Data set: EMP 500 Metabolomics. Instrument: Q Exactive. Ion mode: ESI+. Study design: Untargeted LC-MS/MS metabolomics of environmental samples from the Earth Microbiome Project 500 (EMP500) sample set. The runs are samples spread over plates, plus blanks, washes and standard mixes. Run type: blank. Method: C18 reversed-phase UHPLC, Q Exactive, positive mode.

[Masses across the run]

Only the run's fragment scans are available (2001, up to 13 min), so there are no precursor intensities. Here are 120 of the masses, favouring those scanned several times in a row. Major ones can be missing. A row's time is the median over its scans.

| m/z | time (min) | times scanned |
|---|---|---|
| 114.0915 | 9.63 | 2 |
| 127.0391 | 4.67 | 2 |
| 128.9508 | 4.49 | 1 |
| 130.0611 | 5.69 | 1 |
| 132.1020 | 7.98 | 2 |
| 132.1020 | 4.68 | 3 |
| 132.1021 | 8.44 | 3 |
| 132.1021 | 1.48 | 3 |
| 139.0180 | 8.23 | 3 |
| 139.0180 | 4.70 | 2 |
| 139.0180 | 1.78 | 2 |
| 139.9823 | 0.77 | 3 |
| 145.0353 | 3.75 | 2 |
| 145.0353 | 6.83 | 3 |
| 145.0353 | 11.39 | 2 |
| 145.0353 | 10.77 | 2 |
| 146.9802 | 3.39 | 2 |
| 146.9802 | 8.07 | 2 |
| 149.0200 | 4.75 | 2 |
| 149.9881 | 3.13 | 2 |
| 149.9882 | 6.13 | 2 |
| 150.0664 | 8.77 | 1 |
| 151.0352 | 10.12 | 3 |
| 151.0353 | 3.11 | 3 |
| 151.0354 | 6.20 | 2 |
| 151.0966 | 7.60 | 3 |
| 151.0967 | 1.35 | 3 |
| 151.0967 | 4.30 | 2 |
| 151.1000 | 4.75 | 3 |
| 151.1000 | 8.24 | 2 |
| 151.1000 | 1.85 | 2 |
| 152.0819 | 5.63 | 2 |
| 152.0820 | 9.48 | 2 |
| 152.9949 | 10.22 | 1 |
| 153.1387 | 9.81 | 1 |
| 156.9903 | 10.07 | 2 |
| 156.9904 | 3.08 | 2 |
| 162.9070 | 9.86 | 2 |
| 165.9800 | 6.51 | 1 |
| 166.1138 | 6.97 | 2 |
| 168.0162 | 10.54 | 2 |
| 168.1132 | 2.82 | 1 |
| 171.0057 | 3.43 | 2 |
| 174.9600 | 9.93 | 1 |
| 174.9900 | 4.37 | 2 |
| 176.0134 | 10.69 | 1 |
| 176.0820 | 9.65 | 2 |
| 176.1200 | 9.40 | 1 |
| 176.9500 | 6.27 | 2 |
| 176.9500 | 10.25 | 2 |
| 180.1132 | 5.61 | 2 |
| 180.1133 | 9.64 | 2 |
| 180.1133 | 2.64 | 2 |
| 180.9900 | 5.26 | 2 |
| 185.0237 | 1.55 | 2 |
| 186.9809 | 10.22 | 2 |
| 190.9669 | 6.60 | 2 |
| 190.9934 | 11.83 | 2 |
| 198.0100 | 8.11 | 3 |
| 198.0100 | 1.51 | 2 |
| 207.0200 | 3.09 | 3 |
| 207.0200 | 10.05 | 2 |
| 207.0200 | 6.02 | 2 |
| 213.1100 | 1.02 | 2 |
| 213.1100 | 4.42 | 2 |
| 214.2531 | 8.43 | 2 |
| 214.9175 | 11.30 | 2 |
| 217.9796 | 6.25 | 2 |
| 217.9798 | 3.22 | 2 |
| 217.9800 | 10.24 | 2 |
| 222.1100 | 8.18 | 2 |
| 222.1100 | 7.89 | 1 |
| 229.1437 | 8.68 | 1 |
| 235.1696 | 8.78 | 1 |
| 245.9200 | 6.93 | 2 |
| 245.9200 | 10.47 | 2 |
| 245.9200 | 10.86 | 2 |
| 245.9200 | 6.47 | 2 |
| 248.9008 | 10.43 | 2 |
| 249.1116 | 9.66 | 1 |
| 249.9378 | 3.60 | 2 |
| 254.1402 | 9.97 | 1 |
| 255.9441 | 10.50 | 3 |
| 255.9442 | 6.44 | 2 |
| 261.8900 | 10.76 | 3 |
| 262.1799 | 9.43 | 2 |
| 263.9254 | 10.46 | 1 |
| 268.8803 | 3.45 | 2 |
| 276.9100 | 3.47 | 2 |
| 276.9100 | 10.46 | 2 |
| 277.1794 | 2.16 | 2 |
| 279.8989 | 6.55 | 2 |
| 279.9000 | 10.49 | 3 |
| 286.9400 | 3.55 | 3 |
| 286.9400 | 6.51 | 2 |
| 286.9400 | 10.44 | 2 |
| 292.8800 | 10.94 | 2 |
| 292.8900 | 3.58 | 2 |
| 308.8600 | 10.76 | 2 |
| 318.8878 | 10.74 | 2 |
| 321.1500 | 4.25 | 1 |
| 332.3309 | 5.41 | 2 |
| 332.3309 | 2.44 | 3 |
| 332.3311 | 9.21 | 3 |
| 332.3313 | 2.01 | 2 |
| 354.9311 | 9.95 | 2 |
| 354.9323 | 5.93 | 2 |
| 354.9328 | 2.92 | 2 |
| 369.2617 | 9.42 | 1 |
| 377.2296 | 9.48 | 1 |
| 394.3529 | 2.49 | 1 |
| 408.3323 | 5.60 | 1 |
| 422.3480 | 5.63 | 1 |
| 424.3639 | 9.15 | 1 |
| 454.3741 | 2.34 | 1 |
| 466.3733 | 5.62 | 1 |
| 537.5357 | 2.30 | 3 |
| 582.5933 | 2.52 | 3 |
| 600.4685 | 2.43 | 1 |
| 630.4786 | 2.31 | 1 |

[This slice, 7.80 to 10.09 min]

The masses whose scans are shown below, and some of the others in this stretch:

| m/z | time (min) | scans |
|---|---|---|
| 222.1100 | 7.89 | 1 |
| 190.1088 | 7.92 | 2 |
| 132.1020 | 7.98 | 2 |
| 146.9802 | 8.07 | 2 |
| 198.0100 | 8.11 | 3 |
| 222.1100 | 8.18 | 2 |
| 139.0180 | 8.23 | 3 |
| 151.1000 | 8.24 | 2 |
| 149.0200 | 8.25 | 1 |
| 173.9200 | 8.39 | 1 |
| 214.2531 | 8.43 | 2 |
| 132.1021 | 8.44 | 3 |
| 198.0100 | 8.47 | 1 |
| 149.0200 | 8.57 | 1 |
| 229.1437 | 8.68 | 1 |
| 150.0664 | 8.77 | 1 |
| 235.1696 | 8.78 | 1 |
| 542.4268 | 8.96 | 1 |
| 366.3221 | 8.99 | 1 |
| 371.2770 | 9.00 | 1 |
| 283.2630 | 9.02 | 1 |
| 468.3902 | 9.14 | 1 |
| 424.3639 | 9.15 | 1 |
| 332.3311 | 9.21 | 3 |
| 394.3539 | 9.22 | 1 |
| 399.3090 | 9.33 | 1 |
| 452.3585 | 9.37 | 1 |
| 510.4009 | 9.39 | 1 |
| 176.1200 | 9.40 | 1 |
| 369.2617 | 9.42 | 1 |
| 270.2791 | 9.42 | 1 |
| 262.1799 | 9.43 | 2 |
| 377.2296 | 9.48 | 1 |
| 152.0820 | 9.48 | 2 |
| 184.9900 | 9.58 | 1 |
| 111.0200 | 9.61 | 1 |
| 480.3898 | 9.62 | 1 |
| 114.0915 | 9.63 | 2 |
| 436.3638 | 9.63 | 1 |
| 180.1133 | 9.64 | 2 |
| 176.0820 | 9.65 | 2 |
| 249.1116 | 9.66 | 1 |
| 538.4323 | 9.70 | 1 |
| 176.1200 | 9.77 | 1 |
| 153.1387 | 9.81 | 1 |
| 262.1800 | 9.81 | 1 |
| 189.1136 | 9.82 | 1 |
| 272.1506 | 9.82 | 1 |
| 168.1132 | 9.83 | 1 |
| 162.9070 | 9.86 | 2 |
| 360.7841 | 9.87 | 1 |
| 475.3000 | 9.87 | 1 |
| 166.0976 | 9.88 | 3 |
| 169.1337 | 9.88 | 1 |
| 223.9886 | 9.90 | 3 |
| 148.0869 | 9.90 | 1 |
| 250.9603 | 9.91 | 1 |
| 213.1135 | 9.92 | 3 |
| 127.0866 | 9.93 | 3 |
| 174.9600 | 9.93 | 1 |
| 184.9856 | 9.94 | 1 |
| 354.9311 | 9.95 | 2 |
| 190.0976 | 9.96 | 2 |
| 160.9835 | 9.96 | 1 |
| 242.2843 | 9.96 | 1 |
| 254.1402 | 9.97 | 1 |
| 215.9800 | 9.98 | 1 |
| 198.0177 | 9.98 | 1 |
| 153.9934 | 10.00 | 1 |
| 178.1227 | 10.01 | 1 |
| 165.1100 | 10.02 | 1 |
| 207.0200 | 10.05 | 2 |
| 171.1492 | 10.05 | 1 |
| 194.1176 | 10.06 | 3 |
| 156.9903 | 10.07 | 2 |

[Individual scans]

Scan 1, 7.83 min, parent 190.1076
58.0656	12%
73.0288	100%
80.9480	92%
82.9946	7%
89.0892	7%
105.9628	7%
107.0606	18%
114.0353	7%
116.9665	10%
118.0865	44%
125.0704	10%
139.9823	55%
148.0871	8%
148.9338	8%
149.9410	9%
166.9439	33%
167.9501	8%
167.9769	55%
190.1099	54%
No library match. No confident formula. Losses from the precursor: C5H8O4 to 58.0656.

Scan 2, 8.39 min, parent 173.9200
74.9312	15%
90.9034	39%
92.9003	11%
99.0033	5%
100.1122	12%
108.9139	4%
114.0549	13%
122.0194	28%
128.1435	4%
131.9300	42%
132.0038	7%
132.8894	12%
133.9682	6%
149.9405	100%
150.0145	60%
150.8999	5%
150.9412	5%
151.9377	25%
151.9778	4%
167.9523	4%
Likely inorganic or metal-containing ion.

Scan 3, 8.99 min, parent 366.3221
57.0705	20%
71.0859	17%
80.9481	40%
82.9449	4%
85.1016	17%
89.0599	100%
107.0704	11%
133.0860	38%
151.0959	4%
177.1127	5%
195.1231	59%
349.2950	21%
[M+NH4]+ of C19H40O5; a weak lead is 2-[2-[2-(2-undecoxyethoxy)ethoxy]ethoxy]ethanol, CCCCCCCCCCCOCCOCCOCCOCCO or something close to it. Likely class: Organooxygen compounds.
Peak formulas, by exact mass: 349.2950 C19H41O5+ loss of NH3; 195.1231 C8H19O5+ loss of C11H25N; 107.0704 C4H11O3+; 85.1016 C6H13+; 71.0859 C5H11+; 57.0705 C4H9+
Ranked candidates for C19H40O5 [M+NH4]+: 2-[2-[2-(2-undecoxyethoxy)ethoxy]ethoxy]ethanol, CCCCCCCCCCCOCCOCCOCCOCCO (0.30); 2-[2-[2-[2-(9-methyldecoxy)ethoxy]ethoxy]ethoxy]ethanol, CC(C)CCCCCCCCOCCOCCOCCOCCO (0.04); something else (0.66)

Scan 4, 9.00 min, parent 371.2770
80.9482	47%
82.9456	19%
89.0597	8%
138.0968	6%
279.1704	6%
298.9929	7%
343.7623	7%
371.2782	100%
Appears at about the same time as scan 3, and the two masses fit one molecule, C19H40O5, as [M+NH4]+ there and [M+Na]+ here. The ion is then C19H40NaO5+.

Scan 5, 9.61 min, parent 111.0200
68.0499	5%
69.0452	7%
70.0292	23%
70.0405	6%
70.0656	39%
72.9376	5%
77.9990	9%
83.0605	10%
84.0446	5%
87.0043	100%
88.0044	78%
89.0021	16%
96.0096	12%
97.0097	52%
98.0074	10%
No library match. No confident formula.

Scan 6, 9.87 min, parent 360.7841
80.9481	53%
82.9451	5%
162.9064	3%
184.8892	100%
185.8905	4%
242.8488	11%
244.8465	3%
Likely inorganic or metal-containing ion.

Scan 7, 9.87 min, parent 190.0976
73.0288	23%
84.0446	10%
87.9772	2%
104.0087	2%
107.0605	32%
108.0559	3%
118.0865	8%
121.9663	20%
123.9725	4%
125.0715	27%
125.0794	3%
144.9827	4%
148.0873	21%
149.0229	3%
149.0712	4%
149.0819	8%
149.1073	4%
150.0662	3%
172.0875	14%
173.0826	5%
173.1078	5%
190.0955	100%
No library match. No confident formula. Losses from the precursor: H2O to 172.0875, C2H2O to 148.0873.

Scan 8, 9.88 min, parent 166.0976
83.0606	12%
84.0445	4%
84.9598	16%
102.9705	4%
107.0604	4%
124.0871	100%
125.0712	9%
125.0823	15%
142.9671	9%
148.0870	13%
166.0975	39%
Likely formula C8H11N3O ([M+H]+, ion C8H12N3O+).
Peak formulas, by exact mass: 166.0975 C8H12N3O+ precursor; 148.0870 C8H10N3+ loss of H2O; 125.0712 C6H9N2O+ loss of C2H3N; 124.0871 C6H10N3+ loss of C2H2O; 83.0606 C4H7N2+ loss of C4H5NO
Ranked candidates for C8H11N3O [M+H]+: N-(2,5-dimethylpyrimidin-4-yl)acetamide, CC(=O)Nc1nc(C)ncc1C (in silico) (0.09); CC(=O)Nc1cnc(C)nc1C (in silico) (0.04); CC(=O)Nc1nc(C)cnc1C (in silico) (0.04); something else (0.83)

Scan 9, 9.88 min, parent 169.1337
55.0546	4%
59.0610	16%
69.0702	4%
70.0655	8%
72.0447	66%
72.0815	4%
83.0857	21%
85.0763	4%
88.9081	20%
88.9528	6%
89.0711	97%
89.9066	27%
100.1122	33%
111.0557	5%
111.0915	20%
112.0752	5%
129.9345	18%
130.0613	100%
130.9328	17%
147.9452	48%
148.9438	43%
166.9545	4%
Likely formula C9H16N2O ([M+H]+, ion C9H17N2O+). Much of the strong signal is not assigned to this ion.

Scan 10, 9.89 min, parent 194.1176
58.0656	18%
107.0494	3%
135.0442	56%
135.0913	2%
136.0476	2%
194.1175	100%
[M]+ of C11H16NO2; best candidate, uncertain: (4-carboxyphenyl)methyl-trimethylazanium, C[N+](C)(C)Cc1ccc(C(=O)O)cc1.
Peak formulas, by exact mass: 194.1175 C11H16NO2+ precursor; 135.0442 C8H7O2+ loss of C3H9N; 107.0494 C7H7O+ loss of C4H9NO; 58.0656 C3H8N+ loss of C8H8O2
Ranked candidates for C11H16NO2 [M]+: (4-carboxyphenyl)methyl-trimethylazanium, C[N+](C)(C)Cc1ccc(C(=O)O)cc1 (0.58); (3-carboxyphenyl)methyl-trimethylazanium, C[N+](C)(C)Cc1cccc(C(=O)O)c1 (0.06); something else (0.36)

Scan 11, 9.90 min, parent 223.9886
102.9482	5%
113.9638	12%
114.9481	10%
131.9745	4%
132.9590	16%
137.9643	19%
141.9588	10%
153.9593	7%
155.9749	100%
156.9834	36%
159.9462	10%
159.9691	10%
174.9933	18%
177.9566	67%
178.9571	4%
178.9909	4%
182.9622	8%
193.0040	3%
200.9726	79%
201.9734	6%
Likely inorganic or metal-containing ion.

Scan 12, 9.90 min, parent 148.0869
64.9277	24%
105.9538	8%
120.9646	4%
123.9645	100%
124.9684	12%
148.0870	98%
Tentative composition C8H10N3+. May be an in-source fragment. Much of the strong signal is not assigned to this ion.

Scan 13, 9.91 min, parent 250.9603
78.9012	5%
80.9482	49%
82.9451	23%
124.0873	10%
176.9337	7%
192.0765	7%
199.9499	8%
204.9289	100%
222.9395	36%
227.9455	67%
Likely inorganic or metal-containing ion.

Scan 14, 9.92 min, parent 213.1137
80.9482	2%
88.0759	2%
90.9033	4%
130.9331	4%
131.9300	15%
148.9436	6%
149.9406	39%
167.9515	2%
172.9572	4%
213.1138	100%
Likely inorganic or metal-containing ion.

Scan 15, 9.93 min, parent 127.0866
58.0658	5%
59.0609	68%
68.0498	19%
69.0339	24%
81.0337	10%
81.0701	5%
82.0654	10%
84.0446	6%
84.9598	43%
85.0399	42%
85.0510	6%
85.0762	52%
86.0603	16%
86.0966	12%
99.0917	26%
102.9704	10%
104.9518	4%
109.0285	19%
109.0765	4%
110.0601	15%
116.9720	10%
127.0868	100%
Likely formula C6H10N2O ([M+H]+, ion C6H11N2O+).
Peak formulas, by exact mass: 127.0868 C6H11N2O+ precursor; 110.0601 C6H8NO+ loss of NH3; 109.0765 C6H9N2+ loss of H2O; 99.0917 C5H11N2+ loss of CO; 86.0603 C4H8NO+ loss of C2H3N; 85.0762 C4H9N2+ loss of C2H2O; 85.0399 C3H5N2O+ loss of C3H6; 84.0446 C4H6NO+ loss of C2H5N; 82.0654 C5H8N+ loss of CH3NO; 81.0337 C5H5O+ loss of CH6N2; 69.0339 C4H5O+ loss of C2H6N2; 68.0498 C4H6N+ loss of C2H5NO; 59.0609 C2H7N2+ loss of C4H4O; 58.0658 C3H8N+ loss of C3H3NO
Ranked candidates for C6H10N2O [M+H]+: 2,4-dimethyl-4,5-dihydro-1H-pyrimidin-6-one, CC1=NC(C)CC(=O)N1 (0.34); 2-methyl-1,4,5,6-tetrahydro-1,3-diazepin-7-one, CC1=NCCCC(=O)N1 (0.05); CC=CC(=O)NC(C)=N (in silico) (0.03); something else (0.58)

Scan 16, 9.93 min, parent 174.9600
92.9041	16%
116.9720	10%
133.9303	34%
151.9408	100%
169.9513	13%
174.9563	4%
Likely inorganic or metal-containing ion.

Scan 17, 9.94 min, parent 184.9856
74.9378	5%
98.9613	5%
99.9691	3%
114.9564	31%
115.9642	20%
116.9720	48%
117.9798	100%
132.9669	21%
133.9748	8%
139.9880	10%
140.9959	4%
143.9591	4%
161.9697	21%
Likely inorganic or metal-containing ion.

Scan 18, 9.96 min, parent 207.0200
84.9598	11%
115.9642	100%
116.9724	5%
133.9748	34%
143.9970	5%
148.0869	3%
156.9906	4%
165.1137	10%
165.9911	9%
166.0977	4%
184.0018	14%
Likely inorganic or metal-containing ion. This scan alone may not settle the call.

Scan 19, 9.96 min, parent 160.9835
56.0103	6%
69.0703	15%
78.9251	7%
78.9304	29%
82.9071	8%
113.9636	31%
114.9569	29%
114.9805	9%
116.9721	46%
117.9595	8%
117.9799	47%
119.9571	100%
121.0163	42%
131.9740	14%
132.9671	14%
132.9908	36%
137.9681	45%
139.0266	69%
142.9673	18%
Likely inorganic or metal-containing ion.

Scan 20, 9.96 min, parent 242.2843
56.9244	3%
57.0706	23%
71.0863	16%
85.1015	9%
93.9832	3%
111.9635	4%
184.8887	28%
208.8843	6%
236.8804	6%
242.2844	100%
Ion formula C16H36N+; adduct and structure open.

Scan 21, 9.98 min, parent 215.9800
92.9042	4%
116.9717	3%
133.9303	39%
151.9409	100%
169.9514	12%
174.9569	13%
Likely inorganic or metal-containing ion.

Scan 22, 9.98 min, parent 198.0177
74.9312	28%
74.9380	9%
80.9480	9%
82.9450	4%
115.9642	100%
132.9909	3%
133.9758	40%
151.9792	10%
Likely inorganic or metal-containing ion.

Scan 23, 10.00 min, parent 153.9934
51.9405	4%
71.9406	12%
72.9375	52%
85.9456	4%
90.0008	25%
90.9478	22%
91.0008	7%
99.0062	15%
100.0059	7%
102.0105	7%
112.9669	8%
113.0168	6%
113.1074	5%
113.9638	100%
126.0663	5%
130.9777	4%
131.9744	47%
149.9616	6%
Likely inorganic or metal-containing ion.

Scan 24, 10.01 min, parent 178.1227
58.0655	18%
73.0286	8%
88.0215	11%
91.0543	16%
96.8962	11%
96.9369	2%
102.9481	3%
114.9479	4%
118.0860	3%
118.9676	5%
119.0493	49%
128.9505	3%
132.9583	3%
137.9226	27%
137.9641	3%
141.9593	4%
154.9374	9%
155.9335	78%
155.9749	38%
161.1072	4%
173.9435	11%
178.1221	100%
Tentative composition C11H16NO+.

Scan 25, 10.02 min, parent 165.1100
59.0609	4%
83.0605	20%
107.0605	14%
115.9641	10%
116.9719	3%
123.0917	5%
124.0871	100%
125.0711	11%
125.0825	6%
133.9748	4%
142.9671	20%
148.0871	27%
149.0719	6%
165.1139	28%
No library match. No confident formula.

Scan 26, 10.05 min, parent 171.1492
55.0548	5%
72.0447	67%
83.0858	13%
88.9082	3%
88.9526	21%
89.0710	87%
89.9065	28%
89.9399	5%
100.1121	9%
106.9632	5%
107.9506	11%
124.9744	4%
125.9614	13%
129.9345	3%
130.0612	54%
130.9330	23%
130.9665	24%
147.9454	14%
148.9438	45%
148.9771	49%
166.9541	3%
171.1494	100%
Likely formula C9H18N2O ([M+H]+, ion C9H19N2O+). Much of the strong signal is not assigned to this ion.

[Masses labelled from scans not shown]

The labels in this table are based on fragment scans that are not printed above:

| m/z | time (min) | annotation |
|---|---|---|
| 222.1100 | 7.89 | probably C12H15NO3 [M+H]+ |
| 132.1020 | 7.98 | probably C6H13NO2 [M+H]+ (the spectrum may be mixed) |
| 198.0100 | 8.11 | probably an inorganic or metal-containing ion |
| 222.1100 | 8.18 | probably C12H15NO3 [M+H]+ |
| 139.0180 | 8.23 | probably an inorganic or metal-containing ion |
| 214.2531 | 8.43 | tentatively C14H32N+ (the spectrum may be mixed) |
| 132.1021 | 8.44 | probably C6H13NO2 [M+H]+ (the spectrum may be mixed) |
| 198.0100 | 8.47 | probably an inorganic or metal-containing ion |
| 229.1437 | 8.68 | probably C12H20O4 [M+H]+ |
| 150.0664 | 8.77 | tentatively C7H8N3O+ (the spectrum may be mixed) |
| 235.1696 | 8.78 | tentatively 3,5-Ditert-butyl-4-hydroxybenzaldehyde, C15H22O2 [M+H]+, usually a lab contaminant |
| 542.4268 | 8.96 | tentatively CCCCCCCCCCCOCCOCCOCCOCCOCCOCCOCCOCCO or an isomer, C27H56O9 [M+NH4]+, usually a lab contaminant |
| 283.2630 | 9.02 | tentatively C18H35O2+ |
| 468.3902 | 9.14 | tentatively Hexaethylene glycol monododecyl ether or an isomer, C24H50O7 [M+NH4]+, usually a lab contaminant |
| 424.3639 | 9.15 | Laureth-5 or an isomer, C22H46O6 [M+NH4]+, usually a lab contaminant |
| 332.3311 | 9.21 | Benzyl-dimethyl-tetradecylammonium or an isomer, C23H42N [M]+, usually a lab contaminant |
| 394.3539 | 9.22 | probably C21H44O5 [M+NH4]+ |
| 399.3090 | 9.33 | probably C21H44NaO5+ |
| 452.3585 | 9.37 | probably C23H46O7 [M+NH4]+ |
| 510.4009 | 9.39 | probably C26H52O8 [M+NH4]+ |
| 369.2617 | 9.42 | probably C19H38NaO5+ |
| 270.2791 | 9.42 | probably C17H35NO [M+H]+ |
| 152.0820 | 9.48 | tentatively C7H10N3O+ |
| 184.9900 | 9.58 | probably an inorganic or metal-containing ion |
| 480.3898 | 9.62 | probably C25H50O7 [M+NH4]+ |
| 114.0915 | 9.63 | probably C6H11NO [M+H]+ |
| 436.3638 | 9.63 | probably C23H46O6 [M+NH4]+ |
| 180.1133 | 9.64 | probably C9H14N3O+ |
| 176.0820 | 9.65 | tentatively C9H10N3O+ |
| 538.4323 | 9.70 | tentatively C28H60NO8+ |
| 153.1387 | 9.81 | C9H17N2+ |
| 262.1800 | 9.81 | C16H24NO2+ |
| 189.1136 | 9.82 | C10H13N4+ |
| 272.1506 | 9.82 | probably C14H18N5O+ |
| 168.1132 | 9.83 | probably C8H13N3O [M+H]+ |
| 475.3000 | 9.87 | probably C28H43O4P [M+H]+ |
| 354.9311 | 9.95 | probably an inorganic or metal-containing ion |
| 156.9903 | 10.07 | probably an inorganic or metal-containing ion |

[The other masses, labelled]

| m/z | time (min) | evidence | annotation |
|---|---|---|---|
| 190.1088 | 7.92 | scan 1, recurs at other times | no label (perhaps background, or a peak's tail) |
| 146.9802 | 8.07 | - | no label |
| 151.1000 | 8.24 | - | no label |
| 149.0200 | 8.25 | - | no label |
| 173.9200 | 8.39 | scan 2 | probably an inorganic or metal-containing ion |
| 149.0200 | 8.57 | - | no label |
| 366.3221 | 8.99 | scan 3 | tentatively 2-[2-[2-(2-undecoxyethoxy)ethoxy]ethoxy]ethanol or an isomer, C19H40O5 [M+NH4]+, usually a lab contaminant |
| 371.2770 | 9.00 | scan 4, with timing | probably [M+Na]+ of the molecule that gives 366.3221 (C19H40O5), usually a lab contaminant |
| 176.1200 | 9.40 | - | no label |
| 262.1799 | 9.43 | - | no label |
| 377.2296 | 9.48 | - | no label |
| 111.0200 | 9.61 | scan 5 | no label |
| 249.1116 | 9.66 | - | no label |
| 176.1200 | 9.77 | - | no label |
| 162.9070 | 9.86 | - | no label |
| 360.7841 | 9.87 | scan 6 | probably an inorganic or metal-containing ion |
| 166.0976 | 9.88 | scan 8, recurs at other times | probably C8H11N3O [M+H]+ (perhaps background, or a peak's tail) |
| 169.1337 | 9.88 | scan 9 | probably C9H16N2O [M+H]+ (the spectrum may be mixed) |
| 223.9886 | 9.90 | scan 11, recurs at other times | probably an inorganic or metal-containing ion (perhaps background, or a peak's tail) |
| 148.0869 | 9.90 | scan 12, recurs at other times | tentatively C8H10N3+ (the spectrum may be mixed) (perhaps background, or a peak's tail) |
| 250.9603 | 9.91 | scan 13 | probably an inorganic or metal-containing ion |
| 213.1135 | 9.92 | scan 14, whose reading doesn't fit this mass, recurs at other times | no label (perhaps background, or a peak's tail) |
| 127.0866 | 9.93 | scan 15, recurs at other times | probably C6H10N2O [M+H]+ (perhaps background, or a peak's tail) |
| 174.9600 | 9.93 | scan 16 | probably an inorganic or metal-containing ion |
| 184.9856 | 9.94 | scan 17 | probably an inorganic or metal-containing ion |
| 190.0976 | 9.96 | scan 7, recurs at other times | no label (perhaps background, or a peak's tail) |
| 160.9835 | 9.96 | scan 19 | probably an inorganic or metal-containing ion |
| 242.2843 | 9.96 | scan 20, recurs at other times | probably C16H36N+ (perhaps background, or a peak's tail) |
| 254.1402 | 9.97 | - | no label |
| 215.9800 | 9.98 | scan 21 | probably an inorganic or metal-containing ion |
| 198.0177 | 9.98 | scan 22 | probably an inorganic or metal-containing ion |
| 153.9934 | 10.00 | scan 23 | probably an inorganic or metal-containing ion |
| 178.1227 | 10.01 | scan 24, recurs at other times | tentatively C11H16NO+ (perhaps background, or a peak's tail) |
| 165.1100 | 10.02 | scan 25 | no label |
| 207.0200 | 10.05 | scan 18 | probably an inorganic or metal-containing ion |
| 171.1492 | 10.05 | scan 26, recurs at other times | probably C9H18N2O [M+H]+ (the spectrum may be mixed) (perhaps background, or a peak's tail) |
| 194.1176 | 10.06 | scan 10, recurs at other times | tentatively (4-carboxyphenyl)methyl-trimethylazanium, C11H16NO2 [M]+, usually a lab contaminant (perhaps background, or a peak's tail) |

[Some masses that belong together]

- At 8.99 min, 2 masses probably come from one molecule, tentatively 2-[2-[2-(2-undecoxyethoxy)ethoxy]ethoxy]ethanol or an isomer (C19H40O5), usually a lab contaminant: 366.3221 [M+NH4]+ and 371.2770 [M+Na]+.